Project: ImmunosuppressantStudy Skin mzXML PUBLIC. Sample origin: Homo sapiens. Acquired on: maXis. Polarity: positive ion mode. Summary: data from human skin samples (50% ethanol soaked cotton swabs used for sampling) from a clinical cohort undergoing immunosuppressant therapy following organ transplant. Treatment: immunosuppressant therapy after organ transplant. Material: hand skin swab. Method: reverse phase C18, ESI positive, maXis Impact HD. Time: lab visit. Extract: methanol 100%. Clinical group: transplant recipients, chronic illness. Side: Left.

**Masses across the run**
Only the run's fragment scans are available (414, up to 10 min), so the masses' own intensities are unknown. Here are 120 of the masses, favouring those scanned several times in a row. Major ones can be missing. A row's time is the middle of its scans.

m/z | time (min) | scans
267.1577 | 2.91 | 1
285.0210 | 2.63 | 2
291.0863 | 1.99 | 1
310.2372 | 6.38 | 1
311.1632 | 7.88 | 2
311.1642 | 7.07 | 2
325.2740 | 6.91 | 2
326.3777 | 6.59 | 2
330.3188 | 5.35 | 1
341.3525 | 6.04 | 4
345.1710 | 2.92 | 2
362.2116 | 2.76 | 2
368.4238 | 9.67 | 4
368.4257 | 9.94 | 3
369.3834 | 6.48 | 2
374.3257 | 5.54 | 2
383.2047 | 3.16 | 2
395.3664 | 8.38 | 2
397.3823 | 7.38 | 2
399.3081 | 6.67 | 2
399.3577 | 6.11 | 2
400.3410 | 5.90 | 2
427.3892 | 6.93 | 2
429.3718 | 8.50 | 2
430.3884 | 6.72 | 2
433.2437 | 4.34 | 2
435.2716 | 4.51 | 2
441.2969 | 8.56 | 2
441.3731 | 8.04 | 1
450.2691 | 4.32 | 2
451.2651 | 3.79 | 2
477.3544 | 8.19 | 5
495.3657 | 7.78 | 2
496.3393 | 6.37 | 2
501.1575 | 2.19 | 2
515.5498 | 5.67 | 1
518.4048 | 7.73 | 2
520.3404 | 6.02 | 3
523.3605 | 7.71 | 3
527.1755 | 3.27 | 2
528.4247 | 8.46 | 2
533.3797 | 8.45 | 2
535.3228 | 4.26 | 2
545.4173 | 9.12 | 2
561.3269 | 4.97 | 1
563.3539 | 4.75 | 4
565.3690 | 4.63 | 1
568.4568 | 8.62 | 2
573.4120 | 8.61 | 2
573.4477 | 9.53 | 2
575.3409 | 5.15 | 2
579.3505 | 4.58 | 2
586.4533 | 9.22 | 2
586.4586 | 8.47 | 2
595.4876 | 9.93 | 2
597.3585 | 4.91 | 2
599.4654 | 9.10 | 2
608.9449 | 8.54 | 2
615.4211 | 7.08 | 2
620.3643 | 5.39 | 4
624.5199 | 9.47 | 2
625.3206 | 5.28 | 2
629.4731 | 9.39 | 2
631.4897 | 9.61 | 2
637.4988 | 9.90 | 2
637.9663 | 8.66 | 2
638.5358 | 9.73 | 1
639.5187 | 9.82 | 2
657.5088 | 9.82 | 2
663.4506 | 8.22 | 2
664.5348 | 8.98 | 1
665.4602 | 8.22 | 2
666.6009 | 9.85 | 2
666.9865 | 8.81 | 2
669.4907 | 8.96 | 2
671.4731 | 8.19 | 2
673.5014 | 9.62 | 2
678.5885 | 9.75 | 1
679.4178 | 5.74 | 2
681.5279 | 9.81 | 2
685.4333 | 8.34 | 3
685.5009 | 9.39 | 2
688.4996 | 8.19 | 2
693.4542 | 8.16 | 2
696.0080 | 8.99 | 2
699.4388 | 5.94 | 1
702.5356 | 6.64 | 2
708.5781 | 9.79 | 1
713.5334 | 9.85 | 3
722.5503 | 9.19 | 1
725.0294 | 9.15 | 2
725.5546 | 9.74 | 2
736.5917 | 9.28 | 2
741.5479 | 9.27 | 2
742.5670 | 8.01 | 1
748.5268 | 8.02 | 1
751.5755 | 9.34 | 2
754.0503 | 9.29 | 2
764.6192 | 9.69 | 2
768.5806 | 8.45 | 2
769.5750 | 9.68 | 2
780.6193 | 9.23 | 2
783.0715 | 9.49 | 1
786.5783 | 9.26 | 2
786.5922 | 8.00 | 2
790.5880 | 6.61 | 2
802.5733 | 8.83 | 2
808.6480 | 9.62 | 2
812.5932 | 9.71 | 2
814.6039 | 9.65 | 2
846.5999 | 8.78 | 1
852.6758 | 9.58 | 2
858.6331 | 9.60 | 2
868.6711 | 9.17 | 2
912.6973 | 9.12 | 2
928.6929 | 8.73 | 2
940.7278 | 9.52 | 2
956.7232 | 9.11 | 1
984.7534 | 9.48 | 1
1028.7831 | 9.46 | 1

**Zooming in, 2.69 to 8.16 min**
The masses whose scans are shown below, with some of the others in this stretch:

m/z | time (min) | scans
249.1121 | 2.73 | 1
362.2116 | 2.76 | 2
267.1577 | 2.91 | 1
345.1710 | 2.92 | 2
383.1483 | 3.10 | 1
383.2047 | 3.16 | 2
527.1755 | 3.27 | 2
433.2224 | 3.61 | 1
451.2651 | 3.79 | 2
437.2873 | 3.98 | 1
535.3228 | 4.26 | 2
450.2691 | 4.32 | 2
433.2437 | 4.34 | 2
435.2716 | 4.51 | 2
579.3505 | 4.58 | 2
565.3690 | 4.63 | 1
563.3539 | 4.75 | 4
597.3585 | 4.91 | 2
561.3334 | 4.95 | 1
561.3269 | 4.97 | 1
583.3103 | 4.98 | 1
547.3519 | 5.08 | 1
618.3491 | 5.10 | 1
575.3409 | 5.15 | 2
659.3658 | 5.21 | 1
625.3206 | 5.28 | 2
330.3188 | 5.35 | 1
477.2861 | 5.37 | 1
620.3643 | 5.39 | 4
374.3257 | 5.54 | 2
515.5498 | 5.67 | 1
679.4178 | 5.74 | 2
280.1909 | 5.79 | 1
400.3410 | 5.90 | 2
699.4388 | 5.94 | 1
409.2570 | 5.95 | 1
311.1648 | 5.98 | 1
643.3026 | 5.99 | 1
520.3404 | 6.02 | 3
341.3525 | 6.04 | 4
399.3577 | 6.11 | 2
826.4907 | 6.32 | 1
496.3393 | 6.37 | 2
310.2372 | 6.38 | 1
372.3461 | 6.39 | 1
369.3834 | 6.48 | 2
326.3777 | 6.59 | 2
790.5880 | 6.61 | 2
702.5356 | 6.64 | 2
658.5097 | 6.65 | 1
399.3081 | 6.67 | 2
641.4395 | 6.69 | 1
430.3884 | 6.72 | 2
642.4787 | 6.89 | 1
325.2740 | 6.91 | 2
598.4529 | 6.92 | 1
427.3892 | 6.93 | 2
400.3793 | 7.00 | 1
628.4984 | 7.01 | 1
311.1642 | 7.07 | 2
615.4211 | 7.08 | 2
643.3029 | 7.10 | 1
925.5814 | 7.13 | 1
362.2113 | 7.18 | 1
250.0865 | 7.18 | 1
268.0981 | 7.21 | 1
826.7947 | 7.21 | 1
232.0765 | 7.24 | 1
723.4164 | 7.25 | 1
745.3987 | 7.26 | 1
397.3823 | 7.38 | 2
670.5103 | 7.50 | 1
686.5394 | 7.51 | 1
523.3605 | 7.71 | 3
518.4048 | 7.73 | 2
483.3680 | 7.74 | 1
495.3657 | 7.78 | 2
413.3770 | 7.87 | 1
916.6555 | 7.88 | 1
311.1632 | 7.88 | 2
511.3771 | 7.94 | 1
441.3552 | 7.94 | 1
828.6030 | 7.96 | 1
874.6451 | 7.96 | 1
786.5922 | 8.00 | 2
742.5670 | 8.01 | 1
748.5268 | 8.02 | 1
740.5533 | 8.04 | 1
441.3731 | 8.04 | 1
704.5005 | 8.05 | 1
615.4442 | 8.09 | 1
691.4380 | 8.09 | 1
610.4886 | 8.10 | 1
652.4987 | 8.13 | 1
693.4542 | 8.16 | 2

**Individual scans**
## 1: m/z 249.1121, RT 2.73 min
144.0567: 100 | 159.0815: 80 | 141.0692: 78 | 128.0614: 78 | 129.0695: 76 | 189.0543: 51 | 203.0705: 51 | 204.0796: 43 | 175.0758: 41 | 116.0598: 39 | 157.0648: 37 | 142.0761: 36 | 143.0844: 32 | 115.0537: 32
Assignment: Fragments: 203.0705 C12H11O3+, 189.0543 C11H9O3+, 175.0758 C11H11O2+, 159.0815 C11H11O+, 141.0692 C11H9+, 129.0695 C10H9+. Ion formula C14H17O4+; adduct and structure open.

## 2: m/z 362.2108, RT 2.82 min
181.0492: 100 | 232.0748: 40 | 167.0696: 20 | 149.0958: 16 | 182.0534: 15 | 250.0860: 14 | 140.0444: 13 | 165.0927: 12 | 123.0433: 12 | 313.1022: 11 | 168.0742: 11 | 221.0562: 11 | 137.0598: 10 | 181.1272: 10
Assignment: No confident formula. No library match.

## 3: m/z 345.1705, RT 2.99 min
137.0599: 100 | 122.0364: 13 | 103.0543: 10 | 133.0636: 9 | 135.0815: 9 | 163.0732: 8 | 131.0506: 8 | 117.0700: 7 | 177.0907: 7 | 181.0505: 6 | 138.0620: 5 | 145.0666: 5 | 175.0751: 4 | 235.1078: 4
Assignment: Peaks explained: 137.0599 C8H9O2+, 103.0543 C8H7+. Ion formula C20H25O5+; adduct and structure open.

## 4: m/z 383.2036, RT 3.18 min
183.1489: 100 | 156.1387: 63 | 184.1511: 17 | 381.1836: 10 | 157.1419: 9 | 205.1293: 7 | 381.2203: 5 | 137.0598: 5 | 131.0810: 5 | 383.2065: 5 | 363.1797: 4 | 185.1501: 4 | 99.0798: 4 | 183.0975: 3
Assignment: Small ions: 156.1387 C9H18NO+, 131.0810 C5H11N2O2+. No confident formula. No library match.

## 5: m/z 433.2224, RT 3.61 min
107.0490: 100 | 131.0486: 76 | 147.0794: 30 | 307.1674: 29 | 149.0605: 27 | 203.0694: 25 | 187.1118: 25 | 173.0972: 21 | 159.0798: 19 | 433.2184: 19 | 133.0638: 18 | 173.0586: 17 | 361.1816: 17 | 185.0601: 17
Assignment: Assigned ions: 131.0486 C9H7O+, 107.0490 C7H7O+. C24H33O7+; most likely C24H32O7 as [M+H]+. No structure assigned.

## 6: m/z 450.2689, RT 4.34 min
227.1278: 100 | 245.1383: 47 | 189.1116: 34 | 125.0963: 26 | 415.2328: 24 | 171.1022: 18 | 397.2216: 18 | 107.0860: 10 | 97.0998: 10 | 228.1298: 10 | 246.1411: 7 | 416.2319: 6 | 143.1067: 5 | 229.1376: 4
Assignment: Peaks explained: 245.1383 C12H21O5+, 227.1278 C12H19O4+, 189.1116 C9H17O4+. Tentative composition C21H40NO9+.

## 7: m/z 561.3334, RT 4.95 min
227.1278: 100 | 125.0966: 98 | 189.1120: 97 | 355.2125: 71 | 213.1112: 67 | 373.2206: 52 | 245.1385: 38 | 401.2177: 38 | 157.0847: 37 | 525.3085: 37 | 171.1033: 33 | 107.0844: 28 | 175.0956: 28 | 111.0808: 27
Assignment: Small ions: 125.0966 C8H13O+, 111.0808 C7H11O+. No confident formula. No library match.

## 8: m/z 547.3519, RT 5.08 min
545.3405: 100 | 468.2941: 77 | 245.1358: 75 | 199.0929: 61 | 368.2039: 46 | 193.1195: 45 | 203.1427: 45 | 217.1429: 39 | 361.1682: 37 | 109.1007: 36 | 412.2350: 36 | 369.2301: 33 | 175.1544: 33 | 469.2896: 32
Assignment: Small ions: 109.1007 C8H13+. No confident formula. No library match.

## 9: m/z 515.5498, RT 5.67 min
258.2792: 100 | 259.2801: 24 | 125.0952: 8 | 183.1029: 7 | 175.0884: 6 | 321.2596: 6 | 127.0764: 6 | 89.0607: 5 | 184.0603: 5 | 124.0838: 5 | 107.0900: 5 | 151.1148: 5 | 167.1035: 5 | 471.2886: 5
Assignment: The ion at 258.2792 would be the monomer if this is a proton-bound dimer. Small ions: 127.0764 C7H11O2+, 89.0607 C4H9O2+. No confident formula. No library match.

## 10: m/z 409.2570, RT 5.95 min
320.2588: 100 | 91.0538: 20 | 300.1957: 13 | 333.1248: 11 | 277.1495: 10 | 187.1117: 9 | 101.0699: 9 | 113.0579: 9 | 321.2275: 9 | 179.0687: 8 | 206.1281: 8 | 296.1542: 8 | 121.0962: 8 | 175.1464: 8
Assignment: Small ions: 121.0962 C4H13N2O2+, 101.0699 C4H9N2O+, 91.0538 C7H7+. Commonly read as 91.0538 (benzyl or tropylium), though other structures fit. No confident formula. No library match.

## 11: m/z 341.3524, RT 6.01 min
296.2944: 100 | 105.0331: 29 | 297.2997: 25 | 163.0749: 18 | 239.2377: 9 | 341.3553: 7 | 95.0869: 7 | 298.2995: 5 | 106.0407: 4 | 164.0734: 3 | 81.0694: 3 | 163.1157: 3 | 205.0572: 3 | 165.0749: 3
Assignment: Assigned product ions: 296.2944 C19H38NO+, 239.2377 C16H31O+. C21H45N2O+; most likely C21H44N2O as [M+H]+. No structure assigned. Likely class: Fatty Acyls.
Candidates for C21H44N2O [M+H]+, with the chance of each:
- N-[3-(dimethylamino)propyl]hexadecanamide, CCCCCCCCCCCCCCCC(=O)NCCCN(C)C 0.45
- N-[2-(dimethylamino)ethyl]heptadecanamide, CCCCCCCCCCCCCCCCC(=O)NCCN(C)C 0.05
- none of these 0.50

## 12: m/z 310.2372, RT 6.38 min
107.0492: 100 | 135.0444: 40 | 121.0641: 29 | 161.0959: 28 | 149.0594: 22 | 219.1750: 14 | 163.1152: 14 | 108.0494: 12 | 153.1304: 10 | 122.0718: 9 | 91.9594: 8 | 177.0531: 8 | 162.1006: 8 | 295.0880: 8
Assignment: Peaks explained: 135.0444 C8H7O2+, 121.0641 C8H9O+, 107.0492 C7H7O+. Ion formula C18H32NO3+; adduct and structure open.

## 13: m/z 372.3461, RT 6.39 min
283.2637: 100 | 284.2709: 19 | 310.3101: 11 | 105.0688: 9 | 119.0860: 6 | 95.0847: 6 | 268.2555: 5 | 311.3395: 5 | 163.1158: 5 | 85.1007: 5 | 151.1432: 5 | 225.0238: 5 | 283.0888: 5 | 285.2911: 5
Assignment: Fragments: 310.3101 C20H40NO+, 283.2637 C18H35O2+, 119.0860 C9H11+. Ion formula C22H46NO3+; adduct and structure open.

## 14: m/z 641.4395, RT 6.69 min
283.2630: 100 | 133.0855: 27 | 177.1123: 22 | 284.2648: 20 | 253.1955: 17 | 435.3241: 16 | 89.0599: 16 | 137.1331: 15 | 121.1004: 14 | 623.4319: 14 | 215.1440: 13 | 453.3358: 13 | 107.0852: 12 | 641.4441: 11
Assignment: Mass differences fit H2O to 623.4319. Small ions: 137.1331 C10H17+, 121.1004 C9H13+, 107.0852 C8H11+, 89.0599 C4H9O2+. Commonly read as 89.0599 (polyethylene glycol unit), though other structures fit. No confident formula. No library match.

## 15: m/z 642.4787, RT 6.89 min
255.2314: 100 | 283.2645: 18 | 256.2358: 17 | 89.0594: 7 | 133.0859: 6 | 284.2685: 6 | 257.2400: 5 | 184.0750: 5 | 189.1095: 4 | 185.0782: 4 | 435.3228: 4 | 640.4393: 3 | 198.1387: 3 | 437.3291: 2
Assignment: Assigned product ions: 283.2645 C18H35O2+, 255.2314 C16H31O2+, 184.0750 C12H10NO+, 133.0859 C6H13O3+, 89.0594 C4H9O2+. Tentative composition C32H68NO11+.

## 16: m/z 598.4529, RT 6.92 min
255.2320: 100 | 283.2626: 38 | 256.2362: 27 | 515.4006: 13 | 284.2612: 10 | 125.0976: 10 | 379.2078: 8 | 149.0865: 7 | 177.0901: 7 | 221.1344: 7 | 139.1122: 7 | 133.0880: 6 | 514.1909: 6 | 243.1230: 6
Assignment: Fragment formulas: 283.2626 C18H35O2+, 255.2320 C16H31O2+, 243.1230 C12H19O5+, 177.0901 C11H13O2+, 139.1122 C9H15O+. Tentative composition C30H64NO10+.

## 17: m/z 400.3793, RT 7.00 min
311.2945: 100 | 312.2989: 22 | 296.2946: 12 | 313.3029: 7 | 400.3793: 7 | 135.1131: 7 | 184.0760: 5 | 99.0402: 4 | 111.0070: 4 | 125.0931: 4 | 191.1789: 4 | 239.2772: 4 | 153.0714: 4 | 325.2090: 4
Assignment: Tentative composition C24H50NO3+. A better scan would help confirm this.
Candidates for C24H50NO3 [M]+, with the chance of each:
- 2-hydroxyethyl-dimethyl-(2-octadecanoyloxyethyl)azanium, CCCCCCCCCCCCCCCCCC(=O)OCC[N+](C)(C)CCO 0.33
- none of these 0.67

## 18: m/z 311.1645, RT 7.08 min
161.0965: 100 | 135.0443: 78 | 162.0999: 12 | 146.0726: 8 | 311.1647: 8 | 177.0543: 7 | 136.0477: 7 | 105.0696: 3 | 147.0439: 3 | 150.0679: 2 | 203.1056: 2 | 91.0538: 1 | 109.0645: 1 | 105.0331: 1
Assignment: Peaks explained: 177.0543 C10H9O3+, 161.0965 C11H13O+, 135.0443 C8H7O2+. Avobenzone, C20H22O3, [M+H]+, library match (level 2). SMILES COc1ccc(C(=O)CC(=O)c2ccc(C(C)(C)C)cc2)cc1 Regioisomers cannot be ruled out by MS2. (Phenylpropanoids and polyketides / Linear 1,3-diarylpropanoids)

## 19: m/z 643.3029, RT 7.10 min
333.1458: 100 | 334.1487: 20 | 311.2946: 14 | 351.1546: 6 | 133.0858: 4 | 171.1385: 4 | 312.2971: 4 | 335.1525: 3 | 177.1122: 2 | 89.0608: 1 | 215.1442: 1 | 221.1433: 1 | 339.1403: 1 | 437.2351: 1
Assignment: Appears at about the same time as scan 18, and the two masses fit one molecule, C20H22O3, as [M+H]+ there and [2M+Na]+ here. That would make the ion C40H44NaO6+.

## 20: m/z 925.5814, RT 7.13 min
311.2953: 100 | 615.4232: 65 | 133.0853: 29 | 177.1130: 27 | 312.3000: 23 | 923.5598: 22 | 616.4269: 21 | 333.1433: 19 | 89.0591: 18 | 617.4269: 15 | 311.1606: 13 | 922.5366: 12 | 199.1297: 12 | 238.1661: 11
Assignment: Small ions: 89.0591 C4H9O2+. Commonly read as 89.0591 (polyethylene glycol unit), though other structures fit. No confident formula. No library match.

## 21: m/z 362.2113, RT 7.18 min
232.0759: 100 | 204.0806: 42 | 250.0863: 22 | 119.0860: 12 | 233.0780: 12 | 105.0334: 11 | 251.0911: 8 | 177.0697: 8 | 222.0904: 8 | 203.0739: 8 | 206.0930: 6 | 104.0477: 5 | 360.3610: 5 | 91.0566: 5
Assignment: Assigned ions: 250.0863 C16H12NO2+, 232.0759 C16H10NO+, 204.0806 C15H10N+. C24H27NO2, [M+H]+: Octocrylene or an isomer (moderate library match). CCCCC(CC)COC(=O)C(C#N)=C(c1ccccc1)c1ccccc1

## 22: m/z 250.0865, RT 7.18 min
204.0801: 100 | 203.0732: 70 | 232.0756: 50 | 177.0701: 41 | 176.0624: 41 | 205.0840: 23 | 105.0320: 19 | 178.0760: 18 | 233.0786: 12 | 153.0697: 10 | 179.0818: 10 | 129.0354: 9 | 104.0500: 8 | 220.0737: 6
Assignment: Neutral losses: H2O (water) to 232.0756, CH2O2 (formic acid (or H2O + CO)) to 204.0801. [M+H]+ of C16H11NO2. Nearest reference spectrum 2-Cyano-3,3-diphenylacrylic acid, N#CC(C(=O)O)=C(c1ccccc1)c1ccccc1; the fit is partial, so an isomer is as likely.

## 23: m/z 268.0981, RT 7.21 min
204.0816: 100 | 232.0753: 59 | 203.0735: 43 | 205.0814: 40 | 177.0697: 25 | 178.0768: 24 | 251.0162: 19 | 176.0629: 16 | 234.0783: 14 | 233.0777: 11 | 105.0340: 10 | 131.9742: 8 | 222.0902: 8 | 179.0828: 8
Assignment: Probably not a sample metabolite as such: calcium adduct ion, CaC12H20O4+.

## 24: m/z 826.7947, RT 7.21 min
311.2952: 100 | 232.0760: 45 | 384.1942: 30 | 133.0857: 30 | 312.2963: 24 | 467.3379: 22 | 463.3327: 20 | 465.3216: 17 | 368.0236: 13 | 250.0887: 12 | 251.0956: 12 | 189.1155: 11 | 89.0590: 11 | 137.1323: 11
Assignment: Small ions: 137.1323 C10H17+, 89.0590 C4H9O2+. No confident formula. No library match.

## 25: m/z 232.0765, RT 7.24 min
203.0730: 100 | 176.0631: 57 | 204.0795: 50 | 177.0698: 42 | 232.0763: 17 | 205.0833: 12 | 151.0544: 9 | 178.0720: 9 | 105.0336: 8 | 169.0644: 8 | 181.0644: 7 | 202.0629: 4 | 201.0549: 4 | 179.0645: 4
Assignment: Appears at about the same time as scan 22, and the two masses fit one molecule, C16H11NO2, as [M+H]+ there and [M+H-H2O]+ here. So this ion is probably C16H10NO+.

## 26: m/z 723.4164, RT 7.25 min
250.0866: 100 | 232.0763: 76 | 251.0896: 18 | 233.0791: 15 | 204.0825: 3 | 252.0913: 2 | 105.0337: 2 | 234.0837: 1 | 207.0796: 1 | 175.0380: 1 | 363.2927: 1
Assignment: Appears at about the same time as scan 21, and together they fit one molecule, C24H27NO2, as [M+H]+ there and [2M+H]+ here. So this ion is probably C48H55N2O4+.

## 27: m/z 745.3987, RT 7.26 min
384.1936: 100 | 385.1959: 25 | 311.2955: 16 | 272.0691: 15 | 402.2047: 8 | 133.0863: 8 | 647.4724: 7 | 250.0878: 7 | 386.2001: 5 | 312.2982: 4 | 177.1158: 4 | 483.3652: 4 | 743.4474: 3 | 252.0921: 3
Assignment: Elutes with scan 21, and the two masses fit one molecule, C24H27NO2, as [M+H]+ there and [2M+Na]+ here. So this ion is probably C48H54N2NaO4+.

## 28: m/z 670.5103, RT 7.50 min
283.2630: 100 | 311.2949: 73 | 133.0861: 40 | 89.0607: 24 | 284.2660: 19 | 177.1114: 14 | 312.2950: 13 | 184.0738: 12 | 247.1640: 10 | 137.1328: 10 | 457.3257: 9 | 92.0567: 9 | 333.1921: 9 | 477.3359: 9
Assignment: Assigned ions: 311.2949 C20H39O2+, 283.2630 C18H35O2+. Tentative composition C34H72NO11+.

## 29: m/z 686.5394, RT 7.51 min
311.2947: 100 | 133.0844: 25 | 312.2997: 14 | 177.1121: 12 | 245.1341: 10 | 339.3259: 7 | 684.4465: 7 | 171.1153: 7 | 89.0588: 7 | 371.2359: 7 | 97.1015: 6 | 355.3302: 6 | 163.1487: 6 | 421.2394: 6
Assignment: Tentative composition C35H76NO11+. A better scan would help confirm this.
Candidates for C35H72O11 [M+NH4]+, with the chance of each:
- CCCCCCCCCCCCCCCOCCOCCOCCOCCOCCOCCOCCOCCOCCOCCO 0.13
- none of these 0.87

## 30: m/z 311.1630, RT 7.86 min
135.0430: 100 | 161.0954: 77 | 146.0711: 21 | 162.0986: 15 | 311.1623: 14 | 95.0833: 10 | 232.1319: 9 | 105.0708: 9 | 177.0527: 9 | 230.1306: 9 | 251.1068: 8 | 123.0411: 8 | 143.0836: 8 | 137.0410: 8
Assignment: Ion formula C20H23O3+; adduct and structure open. A better scan would help confirm this.

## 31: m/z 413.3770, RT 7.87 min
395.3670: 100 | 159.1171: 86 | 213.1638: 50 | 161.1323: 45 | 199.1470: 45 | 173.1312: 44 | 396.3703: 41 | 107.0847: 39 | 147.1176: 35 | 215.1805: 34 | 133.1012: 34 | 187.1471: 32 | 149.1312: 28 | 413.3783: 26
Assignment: Peaks explained: 395.3670 C29H47+, 213.1638 C16H21+, 161.1323 C12H17+, 159.1171 C12H15+. Ion formula C29H49O+; adduct and structure open. Likely class: Steroids and steroid derivatives.

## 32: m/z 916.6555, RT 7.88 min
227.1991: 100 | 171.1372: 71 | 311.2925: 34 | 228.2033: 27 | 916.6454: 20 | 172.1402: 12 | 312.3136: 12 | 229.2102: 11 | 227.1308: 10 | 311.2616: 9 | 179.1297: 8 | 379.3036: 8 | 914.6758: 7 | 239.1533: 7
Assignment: Ion formula C46H94NO16+; adduct and structure open. A better scan would help confirm this.

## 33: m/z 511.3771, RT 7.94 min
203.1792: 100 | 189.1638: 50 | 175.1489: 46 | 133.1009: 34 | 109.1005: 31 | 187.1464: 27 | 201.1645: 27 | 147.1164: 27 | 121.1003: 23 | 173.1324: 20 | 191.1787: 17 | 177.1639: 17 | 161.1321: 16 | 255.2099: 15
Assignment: Fragment formulas: 203.1792 C15H23+, 189.1638 C14H21+. Ion formula C33H51O4+; adduct and structure open. Likely class: Prenol lipids.

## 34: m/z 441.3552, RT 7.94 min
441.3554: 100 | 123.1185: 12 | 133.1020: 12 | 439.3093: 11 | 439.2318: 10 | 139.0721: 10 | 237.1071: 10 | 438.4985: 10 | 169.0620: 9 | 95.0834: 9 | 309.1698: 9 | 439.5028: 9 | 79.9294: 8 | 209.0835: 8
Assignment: Tentative composition C24H50NaO5+. This ion alone may not settle the call.

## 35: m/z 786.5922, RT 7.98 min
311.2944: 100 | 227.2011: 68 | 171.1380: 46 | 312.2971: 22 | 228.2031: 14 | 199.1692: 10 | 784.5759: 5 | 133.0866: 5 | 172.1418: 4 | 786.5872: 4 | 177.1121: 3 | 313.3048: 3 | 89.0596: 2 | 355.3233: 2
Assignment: Fragment formulas: 311.2944 C20H39O2+, 227.2011 C14H27O2+. C40H84NO13+; most likely C40H80O13 as [M+NH4]+. No structure assigned.
Candidates for C40H80O13 [M+NH4]+, with the chance of each:
- CCCCCCCCCCCCCCCCCC(=O)OCCOCCOCCOCCOCCOCCOCCOCCOCCOCCOCCO 0.50
- CC(C)CCCCCCCCCCCCCCC(=O)OCCOCCOCCOCCOCCOCCOCCOCCOCCOCCOCCO (in silico) 0.03
- none of these 0.47

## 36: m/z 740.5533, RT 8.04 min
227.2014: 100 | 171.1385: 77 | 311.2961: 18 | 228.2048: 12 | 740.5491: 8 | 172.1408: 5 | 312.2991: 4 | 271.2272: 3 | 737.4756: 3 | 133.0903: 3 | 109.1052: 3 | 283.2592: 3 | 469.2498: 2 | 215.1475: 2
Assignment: Fragments: 311.2961 C20H39O2+, 227.2014 C14H27O2+, 171.1385 C10H19O2+. C38H78NO12+; most likely C38H74O12 as [M+NH4]+. No structure assigned.
Candidates for C38H74O12 [M+NH4]+, with the chance of each:
- CCCCCCCCCCCC(=O)OCCOCCOCCOCCOCCOCCOCCOCCOCCOC(=O)CCCCCCC 0.51
- CCCCCCCCCCCC(=O)OCCOCCOCCOCCOCCOCCOCCOCCOCCOC(=O)C(CC)CCCC 0.04
- none of these 0.45

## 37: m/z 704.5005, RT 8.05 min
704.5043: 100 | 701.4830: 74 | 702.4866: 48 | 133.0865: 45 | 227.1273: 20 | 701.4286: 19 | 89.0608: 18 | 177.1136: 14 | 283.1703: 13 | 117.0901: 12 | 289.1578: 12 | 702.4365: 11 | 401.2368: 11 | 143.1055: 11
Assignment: Tentative composition C36H72NaO11+. The selected precursor is its M+1 isotope peak.

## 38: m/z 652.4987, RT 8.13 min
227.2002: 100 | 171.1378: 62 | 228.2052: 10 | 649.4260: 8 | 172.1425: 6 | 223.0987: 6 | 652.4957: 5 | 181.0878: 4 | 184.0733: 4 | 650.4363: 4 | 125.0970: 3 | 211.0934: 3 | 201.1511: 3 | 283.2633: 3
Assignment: Assigned product ions: 227.2002 C14H27O2+, 171.1378 C10H19O2+. [M+NH4]+ of C34H66O10; a weak lead is CCCCCCCCCCCC(=O)OCCOCCOCCOCCOCCOCCOCCOC(=O)CCCCCCC or something close to it.

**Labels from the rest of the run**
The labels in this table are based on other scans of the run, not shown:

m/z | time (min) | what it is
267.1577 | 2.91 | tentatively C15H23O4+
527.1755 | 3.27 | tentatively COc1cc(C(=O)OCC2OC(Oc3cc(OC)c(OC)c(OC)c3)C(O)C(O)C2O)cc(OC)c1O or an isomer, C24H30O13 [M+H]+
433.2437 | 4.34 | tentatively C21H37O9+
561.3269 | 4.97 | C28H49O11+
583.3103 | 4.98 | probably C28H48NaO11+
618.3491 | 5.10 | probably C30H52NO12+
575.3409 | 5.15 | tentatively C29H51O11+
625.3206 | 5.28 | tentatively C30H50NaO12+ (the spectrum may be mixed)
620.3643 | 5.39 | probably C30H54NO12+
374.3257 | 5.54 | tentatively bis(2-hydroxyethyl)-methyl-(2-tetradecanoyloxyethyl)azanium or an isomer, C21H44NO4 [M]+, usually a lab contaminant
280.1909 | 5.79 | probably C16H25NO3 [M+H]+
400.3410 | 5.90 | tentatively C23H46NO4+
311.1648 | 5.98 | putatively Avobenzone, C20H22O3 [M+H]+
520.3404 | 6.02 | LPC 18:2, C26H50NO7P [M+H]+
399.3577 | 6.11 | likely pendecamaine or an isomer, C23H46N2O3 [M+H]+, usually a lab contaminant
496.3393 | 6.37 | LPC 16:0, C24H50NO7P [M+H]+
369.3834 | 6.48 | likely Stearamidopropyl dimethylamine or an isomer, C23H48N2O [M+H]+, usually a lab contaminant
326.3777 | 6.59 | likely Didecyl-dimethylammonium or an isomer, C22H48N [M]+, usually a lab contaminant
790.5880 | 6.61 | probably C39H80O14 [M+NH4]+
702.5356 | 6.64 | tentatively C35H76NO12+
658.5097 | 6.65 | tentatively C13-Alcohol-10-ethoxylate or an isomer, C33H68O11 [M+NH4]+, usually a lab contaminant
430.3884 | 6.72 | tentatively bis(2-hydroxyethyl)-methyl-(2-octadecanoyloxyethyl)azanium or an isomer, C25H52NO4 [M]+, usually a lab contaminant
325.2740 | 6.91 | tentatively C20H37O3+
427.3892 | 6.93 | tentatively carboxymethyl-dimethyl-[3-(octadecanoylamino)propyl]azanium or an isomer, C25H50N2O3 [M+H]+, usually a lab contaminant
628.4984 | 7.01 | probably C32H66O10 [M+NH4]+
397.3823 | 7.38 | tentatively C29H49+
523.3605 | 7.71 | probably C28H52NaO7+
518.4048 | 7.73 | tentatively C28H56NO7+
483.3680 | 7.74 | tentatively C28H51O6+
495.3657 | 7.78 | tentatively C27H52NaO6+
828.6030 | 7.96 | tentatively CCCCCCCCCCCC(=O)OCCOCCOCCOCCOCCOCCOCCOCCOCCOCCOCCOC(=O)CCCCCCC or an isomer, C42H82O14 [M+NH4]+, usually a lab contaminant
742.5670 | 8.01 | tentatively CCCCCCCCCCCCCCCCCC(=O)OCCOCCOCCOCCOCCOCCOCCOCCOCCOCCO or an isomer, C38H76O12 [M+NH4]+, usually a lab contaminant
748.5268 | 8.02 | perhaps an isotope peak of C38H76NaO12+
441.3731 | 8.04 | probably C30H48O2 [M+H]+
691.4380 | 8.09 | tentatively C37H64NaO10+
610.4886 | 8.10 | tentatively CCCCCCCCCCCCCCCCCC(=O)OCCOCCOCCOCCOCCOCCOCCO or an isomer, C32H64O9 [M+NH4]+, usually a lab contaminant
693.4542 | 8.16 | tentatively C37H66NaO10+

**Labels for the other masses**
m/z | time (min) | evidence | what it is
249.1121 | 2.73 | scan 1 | C14H17O4+
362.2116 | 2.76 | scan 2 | unknown
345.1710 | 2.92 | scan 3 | C20H25O5+
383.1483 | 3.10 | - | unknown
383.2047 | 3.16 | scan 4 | unknown
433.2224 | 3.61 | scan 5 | probably C24H32O7 [M+H]+
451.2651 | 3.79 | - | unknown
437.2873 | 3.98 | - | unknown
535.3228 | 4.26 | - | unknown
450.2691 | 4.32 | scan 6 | tentatively C21H40NO9+
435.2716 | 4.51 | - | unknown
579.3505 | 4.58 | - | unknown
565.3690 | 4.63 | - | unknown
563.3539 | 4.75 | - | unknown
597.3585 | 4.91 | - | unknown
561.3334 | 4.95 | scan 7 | unknown
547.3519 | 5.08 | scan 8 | unknown
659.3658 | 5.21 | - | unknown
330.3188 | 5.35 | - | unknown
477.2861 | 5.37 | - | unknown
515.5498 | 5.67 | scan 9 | unknown
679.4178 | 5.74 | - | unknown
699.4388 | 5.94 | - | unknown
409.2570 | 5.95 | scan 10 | unknown
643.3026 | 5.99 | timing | probably [2M+Na]+ of the molecule that gives 311.1648 (putatively Avobenzone)
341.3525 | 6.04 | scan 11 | probably C21H44N2O [M+H]+
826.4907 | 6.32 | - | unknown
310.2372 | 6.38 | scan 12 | C18H32NO3+
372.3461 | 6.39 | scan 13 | C22H46NO3+
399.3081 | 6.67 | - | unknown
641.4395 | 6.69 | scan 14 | unknown
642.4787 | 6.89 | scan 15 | tentatively C32H68NO11+
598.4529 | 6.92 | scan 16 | tentatively C30H64NO10+
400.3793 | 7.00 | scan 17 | tentatively C24H50NO3+
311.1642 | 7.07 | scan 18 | putatively Avobenzone, C20H22O3 [M+H]+
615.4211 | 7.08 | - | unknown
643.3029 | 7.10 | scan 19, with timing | probably [2M+Na]+ of the molecule that gives 311.1642 (putatively Avobenzone)
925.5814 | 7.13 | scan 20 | unknown
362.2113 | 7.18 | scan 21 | tentatively Octocrylene or an isomer, C24H27NO2 [M+H]+, usually a lab contaminant
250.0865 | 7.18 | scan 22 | tentatively 2-Cyano-3,3-diphenylacrylic acid or an isomer, C16H11NO2 [M+H]+
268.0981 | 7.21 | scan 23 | probably a calcium adduct ion
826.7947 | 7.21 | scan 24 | unknown
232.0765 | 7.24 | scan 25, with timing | probably [M+H-H2O]+ of the molecule that gives 250.0865 (tentatively 2-Cyano-3,3-diphenylacrylic acid or an isomer)
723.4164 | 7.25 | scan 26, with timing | probably [2M+H]+ of the molecule that gives 362.2113 (tentatively Octocrylene or an isomer), usually a lab contaminant
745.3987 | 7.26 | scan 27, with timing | probably [2M+Na]+ of the molecule that gives 362.2113 (tentatively Octocrylene or an isomer), usually a lab contaminant
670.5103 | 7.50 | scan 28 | tentatively C34H72NO11+
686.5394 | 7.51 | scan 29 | tentatively C35H76NO11+
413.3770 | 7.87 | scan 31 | C29H49O+
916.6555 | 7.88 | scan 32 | probably C46H94NO16+
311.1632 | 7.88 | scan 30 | probably C20H23O3+
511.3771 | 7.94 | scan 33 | C33H51O4+
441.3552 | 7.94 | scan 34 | tentatively C24H50NaO5+
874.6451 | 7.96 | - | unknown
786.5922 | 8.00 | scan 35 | probably C40H80O13 [M+NH4]+
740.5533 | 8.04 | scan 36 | probably C38H74O12 [M+NH4]+
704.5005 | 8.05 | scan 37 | perhaps an isotope peak of C36H72NaO11+
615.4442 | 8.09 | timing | probably [M+Na]+ of the molecule that gives 610.4886 (tentatively CCCCCCCCCCCCCCCCCC(=O)OCCOCCOCCOCCOCCOCCOCCO or an isomer), usually a lab contaminant
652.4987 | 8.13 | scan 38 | tentatively CCCCCCCCCCCC(=O)OCCOCCOCCOCCOCCOCCOCCOC(=O)CCCCCCC or an isomer, C34H66O10 [M+NH4]+, usually a lab contaminant

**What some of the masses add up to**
- At 5.98 min, 2 masses probably come from one molecule, putatively Avobenzone (C20H22O3): 311.1648 [M+H]+ and 643.3026 [2M+Na]+.
- At 7.07 min, 2 masses probably come from one molecule, putatively Avobenzone (C20H22O3): 311.1642 [M+H]+ and 643.3029 [2M+Na]+.
- At 7.18 min, 3 masses probably come from one molecule, tentatively Octocrylene or an isomer (C24H27NO2), usually a lab contaminant: 362.2113 [M+H]+, 723.4164 [2M+H]+ and 745.3987 [2M+Na]+.
- At 7.18 min, 2 masses probably come from one molecule, tentatively 2-Cyano-3,3-diphenylacrylic acid or an isomer (C16H11NO2): 250.0865 [M+H]+ and 232.0765 [M+H-H2O]+.
- At 8.10 min, 2 masses probably come from one molecule, tentatively CCCCCCCCCCCCCCCCCC(=O)OCCOCCOCCOCCOCCOCCOCCO or an isomer (C32H64O9), usually a lab contaminant: 610.4886 [M+NH4]+ and 615.4442 [M+Na]+.